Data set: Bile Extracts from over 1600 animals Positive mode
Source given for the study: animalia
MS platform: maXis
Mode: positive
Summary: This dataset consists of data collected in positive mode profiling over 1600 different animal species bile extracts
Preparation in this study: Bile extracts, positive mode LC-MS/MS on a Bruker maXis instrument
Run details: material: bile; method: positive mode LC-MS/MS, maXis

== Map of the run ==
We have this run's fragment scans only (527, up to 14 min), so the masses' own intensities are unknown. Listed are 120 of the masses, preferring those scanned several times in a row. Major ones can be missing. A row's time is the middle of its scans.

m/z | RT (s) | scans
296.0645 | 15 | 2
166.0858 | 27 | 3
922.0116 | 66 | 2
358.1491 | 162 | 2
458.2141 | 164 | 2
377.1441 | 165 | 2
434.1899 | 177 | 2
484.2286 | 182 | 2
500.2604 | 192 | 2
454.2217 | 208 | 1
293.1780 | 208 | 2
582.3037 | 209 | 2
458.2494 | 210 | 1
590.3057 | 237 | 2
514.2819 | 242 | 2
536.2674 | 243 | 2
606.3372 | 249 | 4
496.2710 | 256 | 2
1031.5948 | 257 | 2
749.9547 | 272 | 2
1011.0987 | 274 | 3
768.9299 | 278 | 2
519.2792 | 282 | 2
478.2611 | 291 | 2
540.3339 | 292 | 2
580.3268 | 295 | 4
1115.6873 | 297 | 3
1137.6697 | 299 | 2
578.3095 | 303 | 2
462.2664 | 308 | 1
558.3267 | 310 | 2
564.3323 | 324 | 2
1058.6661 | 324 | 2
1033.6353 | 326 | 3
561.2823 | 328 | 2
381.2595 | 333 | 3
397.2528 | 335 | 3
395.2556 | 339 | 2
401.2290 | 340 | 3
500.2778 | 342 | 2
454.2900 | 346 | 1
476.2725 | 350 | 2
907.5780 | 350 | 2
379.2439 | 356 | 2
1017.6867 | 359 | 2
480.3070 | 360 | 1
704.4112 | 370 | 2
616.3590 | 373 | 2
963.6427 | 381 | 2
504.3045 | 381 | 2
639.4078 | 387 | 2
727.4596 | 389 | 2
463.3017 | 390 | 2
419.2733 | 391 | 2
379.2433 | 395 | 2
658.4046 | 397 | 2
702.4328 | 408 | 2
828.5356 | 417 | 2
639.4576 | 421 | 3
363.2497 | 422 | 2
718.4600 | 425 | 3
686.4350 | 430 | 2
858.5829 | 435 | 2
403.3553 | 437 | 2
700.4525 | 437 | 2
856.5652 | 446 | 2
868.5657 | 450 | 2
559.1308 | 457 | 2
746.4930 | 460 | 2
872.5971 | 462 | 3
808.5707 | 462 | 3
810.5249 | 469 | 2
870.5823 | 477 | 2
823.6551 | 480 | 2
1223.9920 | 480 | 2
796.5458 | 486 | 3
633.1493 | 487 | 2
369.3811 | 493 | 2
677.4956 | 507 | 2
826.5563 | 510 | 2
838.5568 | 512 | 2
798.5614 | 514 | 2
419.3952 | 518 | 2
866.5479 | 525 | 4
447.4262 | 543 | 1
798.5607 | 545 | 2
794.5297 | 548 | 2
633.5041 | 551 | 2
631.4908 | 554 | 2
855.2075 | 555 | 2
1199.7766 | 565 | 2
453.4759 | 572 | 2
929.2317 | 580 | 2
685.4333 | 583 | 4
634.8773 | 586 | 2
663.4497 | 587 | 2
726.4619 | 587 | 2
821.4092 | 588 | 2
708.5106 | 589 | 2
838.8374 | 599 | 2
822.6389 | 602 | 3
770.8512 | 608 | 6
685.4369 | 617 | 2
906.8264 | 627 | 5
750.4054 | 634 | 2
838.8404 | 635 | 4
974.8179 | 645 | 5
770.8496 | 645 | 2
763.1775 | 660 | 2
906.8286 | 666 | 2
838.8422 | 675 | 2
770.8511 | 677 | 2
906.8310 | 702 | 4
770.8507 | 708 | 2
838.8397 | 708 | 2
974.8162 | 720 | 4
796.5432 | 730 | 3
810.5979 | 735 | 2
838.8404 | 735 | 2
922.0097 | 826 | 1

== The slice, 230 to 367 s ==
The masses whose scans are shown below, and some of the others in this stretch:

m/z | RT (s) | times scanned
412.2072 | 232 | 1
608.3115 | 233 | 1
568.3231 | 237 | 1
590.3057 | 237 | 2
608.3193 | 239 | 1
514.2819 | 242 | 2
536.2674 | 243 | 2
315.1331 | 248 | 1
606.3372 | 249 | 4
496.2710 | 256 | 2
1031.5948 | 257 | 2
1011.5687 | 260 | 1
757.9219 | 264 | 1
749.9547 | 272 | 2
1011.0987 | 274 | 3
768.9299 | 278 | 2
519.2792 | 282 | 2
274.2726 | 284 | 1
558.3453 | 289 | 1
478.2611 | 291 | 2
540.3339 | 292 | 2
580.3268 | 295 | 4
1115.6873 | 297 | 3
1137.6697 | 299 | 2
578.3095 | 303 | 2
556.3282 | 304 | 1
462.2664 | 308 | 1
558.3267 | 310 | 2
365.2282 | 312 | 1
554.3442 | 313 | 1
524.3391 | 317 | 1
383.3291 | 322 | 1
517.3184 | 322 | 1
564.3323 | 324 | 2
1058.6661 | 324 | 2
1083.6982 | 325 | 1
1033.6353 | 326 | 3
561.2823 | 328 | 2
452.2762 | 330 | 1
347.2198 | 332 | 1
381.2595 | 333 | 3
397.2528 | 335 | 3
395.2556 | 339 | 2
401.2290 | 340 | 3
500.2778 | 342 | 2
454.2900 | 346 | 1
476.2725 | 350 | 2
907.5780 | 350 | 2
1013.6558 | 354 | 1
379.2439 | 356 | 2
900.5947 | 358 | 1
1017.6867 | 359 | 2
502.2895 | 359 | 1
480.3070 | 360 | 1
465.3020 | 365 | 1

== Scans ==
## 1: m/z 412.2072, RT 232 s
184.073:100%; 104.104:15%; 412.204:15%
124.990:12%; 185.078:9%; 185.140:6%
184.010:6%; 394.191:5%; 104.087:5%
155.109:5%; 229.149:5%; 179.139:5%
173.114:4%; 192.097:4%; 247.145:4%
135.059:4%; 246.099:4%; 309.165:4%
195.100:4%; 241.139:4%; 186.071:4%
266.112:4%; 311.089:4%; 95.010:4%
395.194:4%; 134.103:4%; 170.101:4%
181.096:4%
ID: The ion is C17H35NO8P+. A better scan would help confirm this.
Annotated peaks: 412.204 = C17H35NO8P+ (precursor); 247.145 = C12H24O3P+; 195.100 = C11H15O3+

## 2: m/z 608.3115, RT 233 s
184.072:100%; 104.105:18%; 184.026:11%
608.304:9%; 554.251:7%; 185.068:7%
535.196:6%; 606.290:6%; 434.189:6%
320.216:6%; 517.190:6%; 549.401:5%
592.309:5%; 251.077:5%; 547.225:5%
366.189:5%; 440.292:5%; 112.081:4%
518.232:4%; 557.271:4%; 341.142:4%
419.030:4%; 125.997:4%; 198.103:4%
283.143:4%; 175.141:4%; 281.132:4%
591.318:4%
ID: C28H51NO11P+; most likely C28H50NO11P as [M+H]+. No structure assigned. A better scan would help confirm this.
Structure candidates for C28H50NO11P [M+H]+, most likely first: 2-(prostaglandin G2)-glycero-3-phosphocholine, CCCCCC(C=CC1C2CC(OO2)C1CC=CCCCC(=O)OC(CO)COP(=O)([O-])OCC[N+](C)(C)C)OO 0.25; CCCCCC(O)C=CC1C(O)CC(O)C1CC=CCC(=O)OCC(COP(=O)([O-])OCC[N+](C)(C)C)OC(C)=O 0.03; something else 0.72
Annotated peaks: 440.292 = C24H43NO4P+; 366.189 = C19H28NO6+; 251.077 = C9H15O8+

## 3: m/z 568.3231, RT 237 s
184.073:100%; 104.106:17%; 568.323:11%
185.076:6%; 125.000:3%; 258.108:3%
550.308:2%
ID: Tentatively the lipid PC 18:1;O2 (C26H50NO10P, [M+H]+).
Annotated peaks: 568.323 = C26H51NO10P+ (precursor); 104.106 = C5H14NO+

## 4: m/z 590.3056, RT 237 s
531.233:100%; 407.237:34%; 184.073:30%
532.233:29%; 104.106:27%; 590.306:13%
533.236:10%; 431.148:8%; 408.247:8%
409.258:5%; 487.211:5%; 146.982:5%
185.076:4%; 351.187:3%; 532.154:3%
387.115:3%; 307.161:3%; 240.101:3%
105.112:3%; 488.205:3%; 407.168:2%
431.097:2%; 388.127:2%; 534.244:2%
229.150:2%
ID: Appears at about the same time as scan 3, and the two masses fit one molecule, C26H50NO10P, as [M+H]+ there and [M+Na]+ here. Tentatively the lipid PC 18:1;O2 (C26H50NO10P, [M+Na]+). Another ion of the same compound would help confirm this.
Annotated peaks: 590.306 = C26H50NNaO10P+ (precursor); 531.233 = C23H41NaO10P+ (loss of C3H9N); 146.982 = C2H5NaO4P+; 104.106 = C5H14NO+

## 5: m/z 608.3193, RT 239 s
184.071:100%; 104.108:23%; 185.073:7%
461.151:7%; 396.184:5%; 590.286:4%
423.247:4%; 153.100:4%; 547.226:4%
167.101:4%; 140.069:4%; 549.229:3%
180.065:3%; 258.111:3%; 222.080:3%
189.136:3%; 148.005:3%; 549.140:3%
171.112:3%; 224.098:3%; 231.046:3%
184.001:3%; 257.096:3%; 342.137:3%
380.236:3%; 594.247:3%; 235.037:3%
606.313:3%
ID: Tentative composition C28H51NO11P+.

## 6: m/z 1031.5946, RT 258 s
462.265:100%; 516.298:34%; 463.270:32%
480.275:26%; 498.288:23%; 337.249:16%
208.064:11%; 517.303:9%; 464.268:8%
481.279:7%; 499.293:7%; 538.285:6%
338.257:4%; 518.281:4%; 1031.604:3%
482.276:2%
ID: The ion is C52H91N2O14S2+. Class: Steroids and steroid derivatives.
Annotated peaks: 208.064 = C7H14NO4S+

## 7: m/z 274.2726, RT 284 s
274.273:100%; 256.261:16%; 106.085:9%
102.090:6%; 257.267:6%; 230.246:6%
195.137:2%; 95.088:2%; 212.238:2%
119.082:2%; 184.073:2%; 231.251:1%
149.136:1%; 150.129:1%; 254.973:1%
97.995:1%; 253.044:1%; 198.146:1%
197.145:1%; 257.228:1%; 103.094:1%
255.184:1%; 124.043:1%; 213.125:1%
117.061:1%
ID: The ion is C16H36NO2+. Class: Fatty Acyls.
Annotated peaks: 274.273 = C16H36NO2+ (precursor); 256.261 = C16H34NO+ (loss of H2O); 230.246 = C14H32NO+ (loss of C2H4O); 212.238 = C14H30N+ (loss of C2H6O2)

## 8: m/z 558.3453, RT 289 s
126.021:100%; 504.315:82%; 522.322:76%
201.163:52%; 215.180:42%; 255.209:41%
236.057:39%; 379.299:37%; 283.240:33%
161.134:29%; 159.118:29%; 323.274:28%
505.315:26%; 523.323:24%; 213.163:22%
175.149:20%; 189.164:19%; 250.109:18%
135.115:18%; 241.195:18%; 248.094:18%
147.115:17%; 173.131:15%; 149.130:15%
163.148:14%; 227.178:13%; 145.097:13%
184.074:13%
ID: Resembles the [M+H-H2O]+ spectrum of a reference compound (CC(CCC(O)C(C)C(=O)NCCS(=O)(=O)O)C1CCC2C3C(O)CC4CC(O)CCC4(C)C3CC(O)C12C, m/z 556.3303); the precursor differs by +H2. That gives C29H52NO7S+. Suggests two more hydrogens (a reduced form). The formula is firmer than the structure.
Annotated peaks: 522.322 = C29H48NO5S+ (loss of 2 H2O); 505.315 = C26H49O7S+ (loss of C3H3N); 504.315 = C29H46NO4S+ (loss of 3 H2O); 323.274 = C21H39S+; 283.240 = C21H31+; 255.209 = C19H27+; 248.094 = C10H18NO4S+; 241.195 = C18H25+; 227.178 = C17H23+; 215.180 = C16H23+; 213.163 = C16H21+; 201.163 = C15H21+; 189.164 = C14H21+; 175.149 = C13H19+; 173.131 = C13H17+; 163.148 = C12H19+; 161.134 = C12H17+; 159.118 = C12H15+; 135.115 = C10H15+; 126.021 = C2H8NO3S+

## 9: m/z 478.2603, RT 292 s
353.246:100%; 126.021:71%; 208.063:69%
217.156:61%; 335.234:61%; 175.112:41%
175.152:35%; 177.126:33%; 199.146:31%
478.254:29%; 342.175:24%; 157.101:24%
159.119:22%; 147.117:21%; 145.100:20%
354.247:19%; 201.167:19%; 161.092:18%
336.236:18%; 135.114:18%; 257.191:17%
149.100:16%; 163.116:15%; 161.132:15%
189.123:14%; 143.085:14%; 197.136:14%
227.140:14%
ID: C26H40NO5S+; most likely C26H39NO5S as [M+H]+. No structure assigned.
Structure candidates, most likely first: CC(CCC(=O)NCCS(=O)(=O)O)C1CCC2C3C=CC4=CC(=O)CCC4(C)C3CCC12C as [M+H]+ (in silico) 0.17; CC(CCC(=O)NCCS(=O)(=O)O)C1CCC2C3C(O)CC4=CC(=O)CCC4(C)C3CCC12C as [M+H-H2O]+ 0.06; something else 0.77
Annotated peaks: 353.246 = C24H33O2+; 342.175 = C17H28NO4S+; 335.234 = C24H31O+; 217.156 = C15H21O+; 208.063 = C7H14NO4S+; 201.167 = C12H25S+; 199.146 = C15H19+; 197.136 = C12H21S+; 177.126 = C12H17O+; 175.152 = C10H23S+; 175.112 = C12H15O+; 163.116 = C8H19OS+; 161.132 = C12H17+; 159.119 = C9H19S+; 157.101 = C12H13+; 149.100 = C7H17OS+; 147.117 = C11H15+; 145.100 = C11H13+; 143.085 = C11H11+; 126.021 = C2H8NO3S+

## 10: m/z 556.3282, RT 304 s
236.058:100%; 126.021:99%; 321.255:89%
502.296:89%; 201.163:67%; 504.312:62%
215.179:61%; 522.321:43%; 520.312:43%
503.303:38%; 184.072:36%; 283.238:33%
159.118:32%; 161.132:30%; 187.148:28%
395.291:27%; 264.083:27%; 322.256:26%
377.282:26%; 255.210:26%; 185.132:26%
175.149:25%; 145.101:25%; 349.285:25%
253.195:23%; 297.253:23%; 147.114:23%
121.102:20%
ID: The ion is best explained as C29H50NO7S+.
Annotated peaks: 520.312 = C29H46NO5S+ (loss of 2 H2O); 503.303 = C26H47O7S+ (loss of C3H3N); 502.296 = C29H44NO4S+ (loss of 3 H2O); 395.291 = C27H39O2+; 377.282 = C27H37O+; 349.285 = C26H37+; 264.083 = C17H14NS+; 255.210 = C19H27+; 253.195 = C19H25+; 236.058 = C8H14NO5S+; 215.179 = C16H23+; 201.163 = C15H21+; 187.148 = C14H19+; 185.132 = C14H17+; 175.149 = C13H19+; 161.132 = C12H17+; 159.118 = C12H15+; 145.101 = C11H13+; 126.021 = C2H8NO3S+; 121.102 = C9H13+

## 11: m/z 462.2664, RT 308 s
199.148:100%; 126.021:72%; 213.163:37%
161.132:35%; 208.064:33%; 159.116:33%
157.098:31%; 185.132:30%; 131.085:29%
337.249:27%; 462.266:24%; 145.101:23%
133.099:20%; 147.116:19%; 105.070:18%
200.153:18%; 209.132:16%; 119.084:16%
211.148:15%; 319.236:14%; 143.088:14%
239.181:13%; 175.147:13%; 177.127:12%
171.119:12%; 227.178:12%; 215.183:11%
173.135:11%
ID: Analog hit: Taurodeoxycholic acid | CC(CCC(=O)NCCS(=O)(=O)O)C1CCC2C3CCC4CC(O)CCC4(C)C3CC(O)C12C | [M+H-2H2O]+ | delta -2.0157 | -H2. Ion formula C26H40NO4S+. The scaffold is a hypothesis.
Annotated peaks: 462.266 = C26H40NO4S+ (precursor); 337.249 = C24H33O+; 227.178 = C17H23+; 215.183 = C13H27S+; 213.163 = C16H21+; 211.148 = C16H19+; 209.132 = C16H17+; 208.064 = C7H14NO4S+; 199.148 = C15H19+; 185.132 = C14H17+; 177.127 = C12H17O+; 175.147 = C13H19+; 173.135 = C10H21S+; 171.119 = C10H19S+; 161.132 = C12H17+; 159.116 = C12H15+; 147.116 = C11H15+; 145.101 = C11H13+; 143.088 = C8H15S+; 131.085 = C10H11+; 126.021 = C2H8NO3S+; 119.084 = C9H11+; 105.070 = C8H9+

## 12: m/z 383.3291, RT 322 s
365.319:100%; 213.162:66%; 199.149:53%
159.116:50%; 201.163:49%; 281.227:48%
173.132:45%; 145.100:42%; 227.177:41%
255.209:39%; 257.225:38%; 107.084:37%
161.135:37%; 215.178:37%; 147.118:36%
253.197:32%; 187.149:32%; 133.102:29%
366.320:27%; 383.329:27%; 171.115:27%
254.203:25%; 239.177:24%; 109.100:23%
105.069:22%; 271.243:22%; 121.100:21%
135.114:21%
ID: The ion is C27H43O+. Class: Steroids and steroid derivatives.
Annotated peaks: 383.329 = C27H43O+ (precursor); 365.319 = C27H41+ (loss of H2O); 281.227 = C21H29+; 271.243 = C20H31+; 257.225 = C19H29+; 255.209 = C19H27+; 253.197 = C19H25+; 239.177 = C18H23+; 227.177 = C17H23+; 215.178 = C16H23+; 213.162 = C16H21+; 201.163 = C15H21+; 199.149 = C15H19+; 187.149 = C14H19+; 173.132 = C13H17+; 171.115 = C13H15+; 159.116 = C12H15+; 145.100 = C11H13+; 133.102 = C10H13+; 121.100 = C9H13+; 109.100 = C8H13+; 107.084 = C8H11+; 105.069 = C8H9+

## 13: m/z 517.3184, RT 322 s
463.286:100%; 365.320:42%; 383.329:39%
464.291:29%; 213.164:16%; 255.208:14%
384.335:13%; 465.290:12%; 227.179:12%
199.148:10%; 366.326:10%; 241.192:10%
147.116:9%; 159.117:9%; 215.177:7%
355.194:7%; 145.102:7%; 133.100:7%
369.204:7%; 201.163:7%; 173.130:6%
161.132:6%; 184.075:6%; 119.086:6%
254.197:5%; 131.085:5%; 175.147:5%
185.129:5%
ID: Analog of 5beta-Cholestane-3alpha,7alpha,12alpha,26-tetrol (CC(CO)CCCC(C)C1CCC2C3C(O)CC4CC(O)CCC4(C)C3CC(O)C12C); mass difference +79.9568, +O3S. So [M+H]+ of C27H48O7S. The formula is firmer than the structure.
Annotated peaks: 463.286 = C27H43O4S+ (loss of 3 H2O); 365.320 = C24H45S+; 355.194 = C19H31O4S+; 241.192 = C18H25+; 227.179 = C17H23+; 213.164 = C16H21+; 201.163 = C15H21+; 199.148 = C15H19+; 175.147 = C13H19+; 161.132 = C12H17+; 159.117 = C12H15+; 147.116 = C11H15+; 145.102 = C11H13+; 133.100 = C10H13+; 131.085 = C10H11+; 119.086 = C9H11+

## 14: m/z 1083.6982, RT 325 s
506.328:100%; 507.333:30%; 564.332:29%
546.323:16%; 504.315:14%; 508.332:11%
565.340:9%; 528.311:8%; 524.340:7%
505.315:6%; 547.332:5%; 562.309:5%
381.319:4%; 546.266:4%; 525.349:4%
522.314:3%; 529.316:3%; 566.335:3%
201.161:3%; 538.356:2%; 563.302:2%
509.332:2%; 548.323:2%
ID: The ion is C58H103N2O12S2+.
Annotated peaks: 381.319 = C24H45OS+

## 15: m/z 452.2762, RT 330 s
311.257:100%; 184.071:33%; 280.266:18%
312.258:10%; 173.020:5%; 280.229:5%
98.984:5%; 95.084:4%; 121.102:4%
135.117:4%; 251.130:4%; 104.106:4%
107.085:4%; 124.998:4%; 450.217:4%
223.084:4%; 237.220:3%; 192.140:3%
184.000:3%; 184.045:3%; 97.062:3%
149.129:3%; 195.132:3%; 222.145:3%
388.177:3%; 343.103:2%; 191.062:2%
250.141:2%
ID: The ion is C21H43NO7P+. Class: Glycerophospholipids.
Annotated peaks: 311.257 = C19H35O3+; 280.229 = C17H30NO2+; 173.020 = C3H10O6P+; 135.117 = C10H15+; 121.102 = C9H13+; 107.085 = C8H11+; 104.106 = C5H14NO+; 98.984 = H4O4P+

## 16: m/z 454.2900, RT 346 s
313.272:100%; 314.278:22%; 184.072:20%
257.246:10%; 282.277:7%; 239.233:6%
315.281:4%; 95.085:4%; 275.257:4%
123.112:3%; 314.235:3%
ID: The ion is C21H45NO7P+.
Annotated peaks: 313.272 = C19H37O3+; 282.277 = C18H36NO+; 257.246 = C16H33O2+

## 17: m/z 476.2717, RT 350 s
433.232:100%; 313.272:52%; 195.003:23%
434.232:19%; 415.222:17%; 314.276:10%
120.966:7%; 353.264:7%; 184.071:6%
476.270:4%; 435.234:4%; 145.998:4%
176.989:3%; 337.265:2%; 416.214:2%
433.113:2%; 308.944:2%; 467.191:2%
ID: Tentative: LPE 16:0 (C21H44NO7P, [M+Na]+).
Annotated peaks: 476.270 = C21H44NNaO7P+ (precursor); 433.232 = C19H39NaO7P+ (loss of C2H5N); 415.222 = C19H37NaO6P+ (loss of C2H7NO); 353.264 = C19H38NaO4+; 313.272 = C19H37O3+; 195.003 = C3H9NaO6P+

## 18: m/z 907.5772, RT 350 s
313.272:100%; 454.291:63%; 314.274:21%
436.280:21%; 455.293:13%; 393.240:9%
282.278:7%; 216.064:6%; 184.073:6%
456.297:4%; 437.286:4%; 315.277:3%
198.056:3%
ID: Comes out with scan 17, and the two masses fit one molecule, C21H44NO7P, as [M+Na]+ there and [2M+H]+ here. That would make the ion C42H89N2O14P2+.
Annotated peaks: 313.272 = C19H37O3+; 282.278 = C18H36NO+

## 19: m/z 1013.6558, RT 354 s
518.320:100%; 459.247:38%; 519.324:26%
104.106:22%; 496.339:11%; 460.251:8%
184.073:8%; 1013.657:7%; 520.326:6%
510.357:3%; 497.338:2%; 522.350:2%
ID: The ion is C48H100N2NaO14P2+. Class: Glycerophospholipids.
Annotated peaks: 1013.657 = C48H100N2NaO14P2+ (precursor); 104.106 = C5H14NO+

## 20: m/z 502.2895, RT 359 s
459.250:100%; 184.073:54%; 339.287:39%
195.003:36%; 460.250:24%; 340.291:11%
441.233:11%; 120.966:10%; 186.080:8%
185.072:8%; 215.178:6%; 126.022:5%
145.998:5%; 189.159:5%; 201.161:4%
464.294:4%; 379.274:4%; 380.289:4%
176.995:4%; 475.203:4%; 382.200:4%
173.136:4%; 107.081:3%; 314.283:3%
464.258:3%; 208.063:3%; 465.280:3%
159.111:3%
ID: Likely the lipid LPE 18:1 (C23H46NO7P, [M+Na]+). A better scan would help confirm this.
Annotated peaks: 459.250 = C21H41NaO7P+ (loss of C2H5N); 441.233 = C21H39NaO6P+ (loss of C2H7NO)

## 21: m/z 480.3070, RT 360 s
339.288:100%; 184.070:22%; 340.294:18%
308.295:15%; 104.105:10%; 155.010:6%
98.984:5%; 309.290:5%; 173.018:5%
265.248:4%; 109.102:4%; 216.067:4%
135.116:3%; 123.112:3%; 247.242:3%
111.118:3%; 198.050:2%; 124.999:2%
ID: Elutes with scan 20, and the two masses fit one molecule, C23H46NO7P, as [M+Na]+ there and [M+H]+ here. That would make the ion C23H47NO7P+.
Annotated peaks: 339.288 = C21H39O3+; 308.295 = C20H38NO+; 155.010 = C3H8O5P+; 109.102 = C8H13+; 98.984 = H4O4P+

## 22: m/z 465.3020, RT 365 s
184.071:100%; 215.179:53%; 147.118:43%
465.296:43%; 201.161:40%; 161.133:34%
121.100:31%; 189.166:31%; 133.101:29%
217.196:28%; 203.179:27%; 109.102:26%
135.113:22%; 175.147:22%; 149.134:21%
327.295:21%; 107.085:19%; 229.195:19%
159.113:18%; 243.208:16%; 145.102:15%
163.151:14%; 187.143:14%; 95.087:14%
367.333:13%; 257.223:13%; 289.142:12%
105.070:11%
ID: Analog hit: 5beta-Cholestane-3alpha,7alpha,26-triol | CC(CO)CCCC(C)C1CCC2C3C(O)CC4CC(O)CCC4(C)C3CCC12C | [M+H-2H2O]+ | delta +79.9568 | +O3S. That gives C27H45O4S+. Treat the relationship as a lead only.
Annotated peaks: 289.142 = C17H21O4+; 243.208 = C18H27+; 229.195 = C17H25+; 215.179 = C16H23+; 203.179 = C15H23+; 189.166 = C11H25S+; 175.147 = C13H19+; 161.133 = C12H17+; 147.118 = C11H15+; 145.102 = C11H13+; 133.101 = C10H13+; 121.100 = C9H13+; 109.102 = C8H13+; 107.085 = C8H11+; 105.070 = C8H9+

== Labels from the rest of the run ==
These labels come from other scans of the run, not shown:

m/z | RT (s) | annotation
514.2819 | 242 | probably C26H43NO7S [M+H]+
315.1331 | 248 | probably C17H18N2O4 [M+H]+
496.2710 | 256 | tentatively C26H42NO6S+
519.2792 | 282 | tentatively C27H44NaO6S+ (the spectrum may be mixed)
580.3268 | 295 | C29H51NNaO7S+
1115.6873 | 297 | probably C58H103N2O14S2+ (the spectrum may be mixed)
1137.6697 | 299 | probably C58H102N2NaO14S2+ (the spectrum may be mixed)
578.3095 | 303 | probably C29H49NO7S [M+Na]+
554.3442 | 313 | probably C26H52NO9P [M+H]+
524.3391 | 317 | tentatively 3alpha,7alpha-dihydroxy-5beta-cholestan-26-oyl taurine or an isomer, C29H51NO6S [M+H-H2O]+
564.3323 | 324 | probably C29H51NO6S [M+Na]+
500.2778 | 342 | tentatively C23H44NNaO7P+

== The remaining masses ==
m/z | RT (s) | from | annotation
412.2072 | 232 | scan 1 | probably C17H35NO8P+
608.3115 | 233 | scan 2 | probably C28H50NO11P [M+H]+
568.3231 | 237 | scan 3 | tentatively PC 18:1;O2, C26H50NO10P [M+H]+
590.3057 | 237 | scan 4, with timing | probably [M+Na]+ of the molecule that gives 568.3231 (tentatively PC 18:1;O2)
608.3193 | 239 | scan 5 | tentatively C28H51NO11P+
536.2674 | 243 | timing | probably [M+Na]+ of the molecule that gives 514.2819 (C26H43NO7S)
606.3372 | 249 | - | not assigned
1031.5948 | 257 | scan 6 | C52H91N2O14S2+
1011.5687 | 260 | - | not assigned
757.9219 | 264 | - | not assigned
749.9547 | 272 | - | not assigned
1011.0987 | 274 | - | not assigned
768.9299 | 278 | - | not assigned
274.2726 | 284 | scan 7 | C16H36NO2+
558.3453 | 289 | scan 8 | C29H52NO7S+
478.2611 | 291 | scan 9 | probably C26H39NO5S [M+H]+
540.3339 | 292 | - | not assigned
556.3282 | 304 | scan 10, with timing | probably [M+H]+ of the molecule that gives 578.3095 (C29H49NO7S)
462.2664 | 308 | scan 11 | C26H40NO4S+
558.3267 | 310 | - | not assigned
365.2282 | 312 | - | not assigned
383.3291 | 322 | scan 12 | C27H43O+
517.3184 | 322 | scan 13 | probably C27H48O7S [M+H]+
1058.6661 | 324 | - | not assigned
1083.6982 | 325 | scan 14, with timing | probably [2M+H]+ of the molecule that gives 564.3323 (C29H51NO6S)
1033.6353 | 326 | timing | probably [2M+H]+ of the molecule that gives 517.3184 (C27H48O7S)
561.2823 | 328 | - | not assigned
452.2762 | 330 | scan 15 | C21H43NO7P+
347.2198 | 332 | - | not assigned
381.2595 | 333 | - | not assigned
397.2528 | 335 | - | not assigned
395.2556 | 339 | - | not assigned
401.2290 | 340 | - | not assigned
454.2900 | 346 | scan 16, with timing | probably [M+H]+ of the molecule that gives 476.2725 (tentatively LPE 16:0 or an isomer)
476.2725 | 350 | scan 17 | tentatively LPE 16:0 or an isomer, C21H44NO7P [M+Na]+
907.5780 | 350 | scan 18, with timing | probably [2M+H]+ of the molecule that gives 476.2725 (tentatively LPE 16:0 or an isomer)
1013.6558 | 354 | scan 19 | C48H100N2NaO14P2+
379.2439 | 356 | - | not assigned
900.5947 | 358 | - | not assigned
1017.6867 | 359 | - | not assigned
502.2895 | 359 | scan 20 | likely LPE 18:1, C23H46NO7P [M+Na]+
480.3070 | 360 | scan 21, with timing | probably [M+H]+ of the molecule that gives 502.2895 (likely LPE 18:1)
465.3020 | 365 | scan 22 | C27H45O4S+

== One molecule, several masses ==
- At 237 s, 2 masses probably come from one molecule, tentatively PC 18:1;O2 (C26H50NO10P): 568.3231 [M+H]+ and 590.3057 [M+Na]+.
- At 242 s, 2 masses probably come from one molecule, C26H43NO7S: 514.2819 [M+H]+ and 536.2674 [M+Na]+.
- At 303 s, 2 masses probably come from one molecule, C29H49NO7S: 578.3095 [M+Na]+ and 556.3282 [M+H]+.
- At 322 s, 2 masses probably come from one molecule, C27H48O7S: 517.3184 [M+H]+ and 1033.6353 [2M+H]+.
- At 324 s, 2 masses probably come from one molecule, C29H51NO6S: 564.3323 [M+Na]+ and 1083.6982 [2M+H]+.
- At 350 s, 3 masses probably come from one molecule, tentatively LPE 16:0 or an isomer (C21H44NO7P): 476.2725 [M+Na]+, 454.2900 [M+H]+ and 907.5780 [2M+H]+.
- At 359 s, 2 masses probably come from one molecule, likely LPE 18:1 (C23H46NO7P): 502.2895 [M+Na]+ and 480.3070 [M+H]+.